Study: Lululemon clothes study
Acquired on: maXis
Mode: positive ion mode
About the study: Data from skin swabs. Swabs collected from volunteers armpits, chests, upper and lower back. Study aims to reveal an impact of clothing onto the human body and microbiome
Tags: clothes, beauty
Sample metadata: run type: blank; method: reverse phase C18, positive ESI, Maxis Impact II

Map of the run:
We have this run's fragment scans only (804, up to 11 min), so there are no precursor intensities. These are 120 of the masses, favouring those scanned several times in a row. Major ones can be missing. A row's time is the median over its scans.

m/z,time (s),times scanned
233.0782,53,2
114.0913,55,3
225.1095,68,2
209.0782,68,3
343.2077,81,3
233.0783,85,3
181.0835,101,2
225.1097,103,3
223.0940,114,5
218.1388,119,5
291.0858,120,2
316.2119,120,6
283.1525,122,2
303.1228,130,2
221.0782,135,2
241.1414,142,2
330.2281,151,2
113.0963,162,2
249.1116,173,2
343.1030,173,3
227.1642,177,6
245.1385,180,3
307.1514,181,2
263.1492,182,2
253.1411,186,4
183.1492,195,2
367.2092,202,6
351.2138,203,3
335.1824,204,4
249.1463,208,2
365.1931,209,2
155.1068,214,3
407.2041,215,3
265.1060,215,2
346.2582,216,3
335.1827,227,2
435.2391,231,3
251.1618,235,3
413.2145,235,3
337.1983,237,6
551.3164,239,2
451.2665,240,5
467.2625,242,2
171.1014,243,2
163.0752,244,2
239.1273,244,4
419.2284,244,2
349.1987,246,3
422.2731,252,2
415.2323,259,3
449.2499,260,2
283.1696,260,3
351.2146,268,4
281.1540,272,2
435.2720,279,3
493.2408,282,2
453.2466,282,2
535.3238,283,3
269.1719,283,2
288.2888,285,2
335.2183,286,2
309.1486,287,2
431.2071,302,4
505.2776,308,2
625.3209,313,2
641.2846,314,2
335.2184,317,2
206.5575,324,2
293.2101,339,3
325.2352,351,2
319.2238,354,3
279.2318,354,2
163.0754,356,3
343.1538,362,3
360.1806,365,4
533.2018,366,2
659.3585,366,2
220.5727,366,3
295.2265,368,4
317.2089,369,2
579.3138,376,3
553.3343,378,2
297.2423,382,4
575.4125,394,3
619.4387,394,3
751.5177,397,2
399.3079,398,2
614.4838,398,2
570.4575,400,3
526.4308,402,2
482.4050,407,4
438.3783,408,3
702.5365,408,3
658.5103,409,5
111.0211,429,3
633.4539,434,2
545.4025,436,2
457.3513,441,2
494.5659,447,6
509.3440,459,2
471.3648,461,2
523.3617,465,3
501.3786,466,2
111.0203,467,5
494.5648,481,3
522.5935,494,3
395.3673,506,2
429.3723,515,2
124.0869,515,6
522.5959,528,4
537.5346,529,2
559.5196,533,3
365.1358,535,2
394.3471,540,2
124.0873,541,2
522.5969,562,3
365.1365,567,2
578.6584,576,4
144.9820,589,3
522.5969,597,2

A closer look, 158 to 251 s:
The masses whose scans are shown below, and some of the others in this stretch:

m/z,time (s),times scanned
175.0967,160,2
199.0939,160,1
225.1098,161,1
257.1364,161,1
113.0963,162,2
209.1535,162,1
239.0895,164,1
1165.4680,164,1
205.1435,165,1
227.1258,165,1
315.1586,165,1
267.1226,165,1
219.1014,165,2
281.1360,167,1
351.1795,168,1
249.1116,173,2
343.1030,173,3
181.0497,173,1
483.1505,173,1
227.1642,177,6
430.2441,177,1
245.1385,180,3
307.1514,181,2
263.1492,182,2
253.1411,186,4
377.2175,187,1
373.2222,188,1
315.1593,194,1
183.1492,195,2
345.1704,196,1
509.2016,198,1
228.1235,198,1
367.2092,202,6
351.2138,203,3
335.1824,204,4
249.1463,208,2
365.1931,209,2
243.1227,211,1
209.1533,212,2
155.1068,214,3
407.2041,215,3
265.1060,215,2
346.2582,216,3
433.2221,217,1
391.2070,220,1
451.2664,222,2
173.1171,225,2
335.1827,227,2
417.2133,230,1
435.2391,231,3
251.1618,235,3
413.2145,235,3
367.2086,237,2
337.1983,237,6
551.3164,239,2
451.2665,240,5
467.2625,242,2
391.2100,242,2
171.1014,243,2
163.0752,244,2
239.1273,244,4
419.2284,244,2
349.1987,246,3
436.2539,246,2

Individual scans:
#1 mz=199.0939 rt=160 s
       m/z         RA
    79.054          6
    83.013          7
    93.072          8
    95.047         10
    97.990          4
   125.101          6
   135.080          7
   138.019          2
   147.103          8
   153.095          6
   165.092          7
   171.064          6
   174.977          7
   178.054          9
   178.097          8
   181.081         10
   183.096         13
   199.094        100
Mass differences fit C2H4 to 171.064, CH2O2 + H2O to 135.080. Composition C8H16NaO4+; not identified further. This ion alone may not settle the call.

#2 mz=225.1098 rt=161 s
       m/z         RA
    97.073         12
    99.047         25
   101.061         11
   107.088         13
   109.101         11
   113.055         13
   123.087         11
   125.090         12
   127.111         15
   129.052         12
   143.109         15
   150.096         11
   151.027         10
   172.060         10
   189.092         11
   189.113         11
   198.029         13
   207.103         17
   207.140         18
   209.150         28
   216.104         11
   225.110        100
Small ions: 143.109 C8H15O2+.

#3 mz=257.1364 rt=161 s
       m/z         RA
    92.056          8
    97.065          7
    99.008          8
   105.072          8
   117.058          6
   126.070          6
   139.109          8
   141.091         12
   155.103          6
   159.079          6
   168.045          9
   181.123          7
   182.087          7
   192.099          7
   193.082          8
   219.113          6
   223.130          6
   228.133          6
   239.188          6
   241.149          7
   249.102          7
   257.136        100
Best ion formula, uncertain: C11H22NaO5+. This ion alone may not settle the call.

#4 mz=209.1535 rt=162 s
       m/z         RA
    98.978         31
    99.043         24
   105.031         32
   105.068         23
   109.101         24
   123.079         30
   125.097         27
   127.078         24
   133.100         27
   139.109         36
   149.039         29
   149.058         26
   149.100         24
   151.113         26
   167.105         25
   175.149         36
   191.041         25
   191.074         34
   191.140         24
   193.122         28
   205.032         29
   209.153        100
Assigned ions: 193.122 C12H17O2+, 133.100 C10H13+, 125.097 C8H13O+, 123.079 C8H11O+. Best ion formula, uncertain: C13H21O2+.

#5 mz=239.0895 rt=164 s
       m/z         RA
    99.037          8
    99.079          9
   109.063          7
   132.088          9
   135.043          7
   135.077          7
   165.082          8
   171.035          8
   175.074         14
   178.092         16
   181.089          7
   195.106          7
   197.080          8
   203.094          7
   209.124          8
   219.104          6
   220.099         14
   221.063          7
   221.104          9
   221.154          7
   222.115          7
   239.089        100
Mass differences fit C2H2O to 197.080, CH2O2 + H2O to 175.074. Best ion formula, uncertain: C10H16NaO5+. This ion alone may not settle the call.

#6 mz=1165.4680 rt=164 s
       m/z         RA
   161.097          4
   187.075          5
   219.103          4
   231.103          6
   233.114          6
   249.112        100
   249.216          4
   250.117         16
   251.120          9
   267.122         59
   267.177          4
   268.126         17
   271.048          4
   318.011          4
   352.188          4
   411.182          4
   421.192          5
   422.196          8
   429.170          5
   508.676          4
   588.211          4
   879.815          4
Composition C56H77O26+; not identified further. Estimated probability 1.00.

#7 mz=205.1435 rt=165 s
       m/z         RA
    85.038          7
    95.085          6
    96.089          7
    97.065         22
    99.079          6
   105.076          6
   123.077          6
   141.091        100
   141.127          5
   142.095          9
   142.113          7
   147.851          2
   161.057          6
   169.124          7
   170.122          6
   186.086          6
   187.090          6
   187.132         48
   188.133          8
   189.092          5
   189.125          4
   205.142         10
Mass differences fit H2O to 187.132. Ion C10H21O4+, likely [M+H]+ of C10H20O4; structure open. A better scan would help confirm this. Estimated probability 0.91.

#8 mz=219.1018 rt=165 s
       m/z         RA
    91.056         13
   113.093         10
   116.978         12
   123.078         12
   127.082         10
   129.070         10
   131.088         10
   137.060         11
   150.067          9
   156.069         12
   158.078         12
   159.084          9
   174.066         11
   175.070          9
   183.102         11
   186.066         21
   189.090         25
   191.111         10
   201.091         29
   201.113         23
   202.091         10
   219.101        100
Mass differences fit H2O to 201.091, CH2O to 189.090. Assigned product ions: 201.091 C13H13O2+, 189.090 C12H13O2+. Composition C13H15O3+; not identified further.

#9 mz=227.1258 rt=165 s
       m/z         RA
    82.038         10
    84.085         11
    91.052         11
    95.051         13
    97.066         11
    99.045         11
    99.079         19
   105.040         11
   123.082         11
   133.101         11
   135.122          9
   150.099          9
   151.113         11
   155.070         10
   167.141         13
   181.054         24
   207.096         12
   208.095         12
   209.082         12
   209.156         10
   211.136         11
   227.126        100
Appears at about the same time as scan 7, and together they fit one molecule, C10H20O4, as [M+H]+ there and [M+Na]+ here. The ion is then C10H20NaO4+.

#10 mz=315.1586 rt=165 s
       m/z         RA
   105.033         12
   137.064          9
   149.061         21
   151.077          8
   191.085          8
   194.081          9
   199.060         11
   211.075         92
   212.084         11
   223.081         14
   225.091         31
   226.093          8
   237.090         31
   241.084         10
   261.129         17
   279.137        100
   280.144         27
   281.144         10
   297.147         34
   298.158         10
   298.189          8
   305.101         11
Assigned product ions: 279.137 C19H19O2+, 211.075 C14H11O2+. Best ion formula, uncertain: C19H23O4+. Estimated probability 0.89.

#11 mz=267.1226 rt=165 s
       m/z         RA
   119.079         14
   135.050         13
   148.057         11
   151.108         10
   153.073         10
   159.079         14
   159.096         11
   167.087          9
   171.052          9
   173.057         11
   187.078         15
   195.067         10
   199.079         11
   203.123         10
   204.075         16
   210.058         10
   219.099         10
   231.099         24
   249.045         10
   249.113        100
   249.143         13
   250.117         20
Mass differences fit H2O to 249.113. Assigned product ions: 249.113 C14H17O4+, 231.099 C14H15O3+, 159.079 C11H11O+. Best ion formula, uncertain: C14H19O5+.

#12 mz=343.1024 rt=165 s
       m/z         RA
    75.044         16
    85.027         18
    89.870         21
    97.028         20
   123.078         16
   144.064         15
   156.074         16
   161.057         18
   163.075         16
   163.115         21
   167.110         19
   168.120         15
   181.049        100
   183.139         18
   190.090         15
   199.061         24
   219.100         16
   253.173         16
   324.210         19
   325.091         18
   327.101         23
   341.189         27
Mass differences fit H2O to 325.091, C6H10O5 to 181.049. Fragments: 325.091 C15H17O8+, 199.061 C9H11O5+, 181.049 C9H9O4+, 97.028 C5H5O2+, 85.027 C4H5O2+, 75.044 C3H7O2+. Best ion formula, uncertain: C15H19O9+. Much of the strong signal is not assigned to this ion.

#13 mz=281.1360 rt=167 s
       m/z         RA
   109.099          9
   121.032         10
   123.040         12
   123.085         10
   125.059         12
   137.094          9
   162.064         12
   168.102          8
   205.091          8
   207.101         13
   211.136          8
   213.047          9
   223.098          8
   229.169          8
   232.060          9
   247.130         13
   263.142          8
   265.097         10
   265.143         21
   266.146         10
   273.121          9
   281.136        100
Best ion formula, uncertain: C15H21O5+. A better scan would help confirm this.

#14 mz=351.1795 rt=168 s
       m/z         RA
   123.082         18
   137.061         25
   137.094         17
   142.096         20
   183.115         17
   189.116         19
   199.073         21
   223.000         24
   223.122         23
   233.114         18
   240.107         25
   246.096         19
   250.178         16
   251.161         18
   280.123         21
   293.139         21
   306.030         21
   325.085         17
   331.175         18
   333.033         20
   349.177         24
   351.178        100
Mass differences fit HF to 331.175. Small ions: 123.082 C8H11O+.

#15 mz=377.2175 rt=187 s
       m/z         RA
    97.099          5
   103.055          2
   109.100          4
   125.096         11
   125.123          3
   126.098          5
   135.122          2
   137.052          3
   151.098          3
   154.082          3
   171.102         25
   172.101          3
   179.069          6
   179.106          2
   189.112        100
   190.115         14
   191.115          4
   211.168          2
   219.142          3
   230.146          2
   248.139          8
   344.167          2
Fragment formulas: 189.112 C9H17O4+, 179.069 C10H11O3+, 171.102 C9H15O3+, 125.096 C8H13O+. Composition C18H33O8+; not identified further. Estimated probability 1.00. Likely class: Fatty Acyls.

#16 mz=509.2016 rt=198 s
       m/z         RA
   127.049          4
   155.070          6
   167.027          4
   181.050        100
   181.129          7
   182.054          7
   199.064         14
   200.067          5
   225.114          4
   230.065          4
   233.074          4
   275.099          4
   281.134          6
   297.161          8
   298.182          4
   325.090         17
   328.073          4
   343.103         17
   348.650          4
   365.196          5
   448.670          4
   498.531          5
Peaks explained: 343.103 C15H19O9+, 325.090 C15H17O8+, 181.050 C9H9O4+. Ion C25H33O11+, likely [M+H]+ of C25H32O11; structure open. Estimated probability 0.90.

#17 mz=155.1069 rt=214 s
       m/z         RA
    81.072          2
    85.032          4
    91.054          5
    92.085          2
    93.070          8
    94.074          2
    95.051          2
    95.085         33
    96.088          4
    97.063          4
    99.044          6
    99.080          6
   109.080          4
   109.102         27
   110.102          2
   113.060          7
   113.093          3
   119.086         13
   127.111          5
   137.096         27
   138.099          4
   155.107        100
Peaks explained: 109.102 C8H13+, 95.085 C7H11+. Composition C9H15O2+; not identified further. Estimated probability 1.00.

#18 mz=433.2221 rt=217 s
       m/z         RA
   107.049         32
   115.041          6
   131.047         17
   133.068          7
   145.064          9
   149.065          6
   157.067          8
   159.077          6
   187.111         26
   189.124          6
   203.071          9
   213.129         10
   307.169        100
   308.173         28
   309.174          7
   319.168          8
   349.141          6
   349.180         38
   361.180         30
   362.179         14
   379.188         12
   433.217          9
Fragment formulas: 379.188 C24H27O4+, 361.180 C24H25O3+, 349.180 C23H25O3+, 307.169 C21H23O2+, 187.111 C13H15O+, 107.049 C7H7O+. Ion C24H33O7+, likely [M+H]+ of C24H32O7; structure open. Estimated probability 0.97.

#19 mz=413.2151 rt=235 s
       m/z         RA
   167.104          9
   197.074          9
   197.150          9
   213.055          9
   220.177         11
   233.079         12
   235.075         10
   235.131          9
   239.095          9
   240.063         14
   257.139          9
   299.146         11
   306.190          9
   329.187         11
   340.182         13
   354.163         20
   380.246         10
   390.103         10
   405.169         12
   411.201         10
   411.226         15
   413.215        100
Composition C19H34NaO8+; not identified further. This ion alone may not settle the call.

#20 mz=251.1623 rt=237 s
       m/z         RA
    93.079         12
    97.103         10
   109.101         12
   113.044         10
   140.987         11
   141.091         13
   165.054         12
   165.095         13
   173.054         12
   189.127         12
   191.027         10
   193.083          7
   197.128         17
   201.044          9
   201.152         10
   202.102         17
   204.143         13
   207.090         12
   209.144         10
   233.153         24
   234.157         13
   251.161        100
Mass differences fit H2O to 233.153. Best ion formula, uncertain: C15H23O3+. A better scan would help confirm this.

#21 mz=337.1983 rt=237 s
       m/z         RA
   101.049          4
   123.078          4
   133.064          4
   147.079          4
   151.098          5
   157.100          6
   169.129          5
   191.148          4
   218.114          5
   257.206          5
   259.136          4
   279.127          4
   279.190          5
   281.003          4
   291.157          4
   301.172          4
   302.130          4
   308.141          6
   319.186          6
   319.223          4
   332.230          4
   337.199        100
Mass differences fit H2O to 319.186, C2H6O to 291.157. Best ion formula, uncertain: C15H25N6O3+. A better scan would help confirm this.

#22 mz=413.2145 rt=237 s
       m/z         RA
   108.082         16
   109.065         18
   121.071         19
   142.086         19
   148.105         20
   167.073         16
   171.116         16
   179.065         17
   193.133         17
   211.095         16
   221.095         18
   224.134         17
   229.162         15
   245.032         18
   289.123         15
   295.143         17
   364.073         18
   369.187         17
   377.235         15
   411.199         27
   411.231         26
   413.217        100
Best ion formula, uncertain: C19H34NaO8+. This ion alone may not settle the call. Much of the strong signal is not assigned to this ion.

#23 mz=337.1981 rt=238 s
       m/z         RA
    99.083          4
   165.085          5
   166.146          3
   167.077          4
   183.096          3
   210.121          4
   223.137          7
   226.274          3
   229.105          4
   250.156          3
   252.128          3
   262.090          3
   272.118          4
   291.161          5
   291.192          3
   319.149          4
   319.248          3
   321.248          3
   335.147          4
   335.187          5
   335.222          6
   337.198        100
Mass differences fit CH2O2 to 291.192. Best ion formula, uncertain: C15H25N6O3+. A better scan would help confirm this.

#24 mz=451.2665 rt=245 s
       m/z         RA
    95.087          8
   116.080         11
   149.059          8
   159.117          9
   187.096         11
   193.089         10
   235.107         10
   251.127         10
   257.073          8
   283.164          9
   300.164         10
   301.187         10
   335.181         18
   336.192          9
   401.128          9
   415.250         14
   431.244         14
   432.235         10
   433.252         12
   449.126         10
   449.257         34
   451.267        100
Mass differences fit 2 H2O to 415.250. Small ions: 95.087 C7H11+.

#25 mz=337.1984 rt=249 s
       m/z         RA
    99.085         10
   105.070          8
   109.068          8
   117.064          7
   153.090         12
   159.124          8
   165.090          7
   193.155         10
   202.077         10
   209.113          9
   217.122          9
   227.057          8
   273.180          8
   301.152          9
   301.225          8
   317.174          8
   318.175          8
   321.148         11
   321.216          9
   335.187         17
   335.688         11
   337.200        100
Mass differences fit CH2O2 + H2O to 273.180. Best ion formula, uncertain: C15H25N6O3+. A better scan would help confirm this.

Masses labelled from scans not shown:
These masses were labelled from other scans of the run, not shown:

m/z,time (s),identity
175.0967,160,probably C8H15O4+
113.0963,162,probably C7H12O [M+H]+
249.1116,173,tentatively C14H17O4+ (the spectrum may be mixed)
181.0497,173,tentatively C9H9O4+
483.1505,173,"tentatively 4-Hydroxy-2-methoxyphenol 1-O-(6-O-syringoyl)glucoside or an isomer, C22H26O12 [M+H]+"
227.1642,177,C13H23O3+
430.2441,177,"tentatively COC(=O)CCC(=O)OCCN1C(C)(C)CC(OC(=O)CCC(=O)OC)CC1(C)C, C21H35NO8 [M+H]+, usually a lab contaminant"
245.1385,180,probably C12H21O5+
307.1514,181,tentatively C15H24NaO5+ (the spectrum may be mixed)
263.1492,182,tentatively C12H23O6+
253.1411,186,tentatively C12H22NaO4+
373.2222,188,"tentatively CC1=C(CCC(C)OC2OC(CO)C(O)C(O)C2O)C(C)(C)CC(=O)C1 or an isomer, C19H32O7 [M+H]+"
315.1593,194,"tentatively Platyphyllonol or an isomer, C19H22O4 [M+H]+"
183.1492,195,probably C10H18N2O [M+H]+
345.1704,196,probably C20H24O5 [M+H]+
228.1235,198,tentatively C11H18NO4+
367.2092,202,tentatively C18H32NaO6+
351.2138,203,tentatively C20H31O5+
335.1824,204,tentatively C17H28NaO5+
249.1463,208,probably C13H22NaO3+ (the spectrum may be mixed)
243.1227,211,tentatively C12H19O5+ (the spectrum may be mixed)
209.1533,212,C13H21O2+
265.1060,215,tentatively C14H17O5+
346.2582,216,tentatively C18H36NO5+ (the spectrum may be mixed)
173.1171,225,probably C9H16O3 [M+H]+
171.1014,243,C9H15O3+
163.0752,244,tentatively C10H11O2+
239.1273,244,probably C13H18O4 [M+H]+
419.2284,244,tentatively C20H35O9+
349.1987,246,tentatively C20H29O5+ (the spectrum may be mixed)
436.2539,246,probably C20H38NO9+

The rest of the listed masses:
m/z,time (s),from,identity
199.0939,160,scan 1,probably C8H16NaO4+
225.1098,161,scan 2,not assigned
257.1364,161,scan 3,tentatively C11H22NaO5+
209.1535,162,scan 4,tentatively C13H21O2+
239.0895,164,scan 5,tentatively C10H16NaO5+
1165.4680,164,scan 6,C56H77O26+
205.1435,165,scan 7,probably C10H20O4 [M+H]+
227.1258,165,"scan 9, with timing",probably [M+Na]+ of the molecule that gives 205.1435 (C10H20O4)
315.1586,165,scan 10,tentatively C19H23O4+
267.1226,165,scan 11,tentatively C14H19O5+
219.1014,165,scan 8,probably C13H15O3+
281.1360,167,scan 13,tentatively C15H21O5+
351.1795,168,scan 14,not assigned
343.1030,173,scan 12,tentatively C15H19O9+ (the spectrum may be mixed)
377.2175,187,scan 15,C18H33O8+
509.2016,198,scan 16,probably C25H32O11 [M+H]+
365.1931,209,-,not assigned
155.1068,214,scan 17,C9H15O2+
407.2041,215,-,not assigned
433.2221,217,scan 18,probably C24H32O7 [M+H]+
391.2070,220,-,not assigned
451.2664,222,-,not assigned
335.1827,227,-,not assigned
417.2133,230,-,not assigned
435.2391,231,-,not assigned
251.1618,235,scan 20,tentatively C15H23O3+
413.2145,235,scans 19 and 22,probably C19H34NaO8+
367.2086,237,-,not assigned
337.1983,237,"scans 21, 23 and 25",tentatively C15H25N6O3+
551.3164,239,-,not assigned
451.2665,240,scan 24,not assigned
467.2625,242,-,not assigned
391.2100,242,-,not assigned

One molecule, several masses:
- At 165 s, 2 masses probably come from one molecule, C10H20O4: 205.1435 [M+H]+ and 227.1258 [M+Na]+.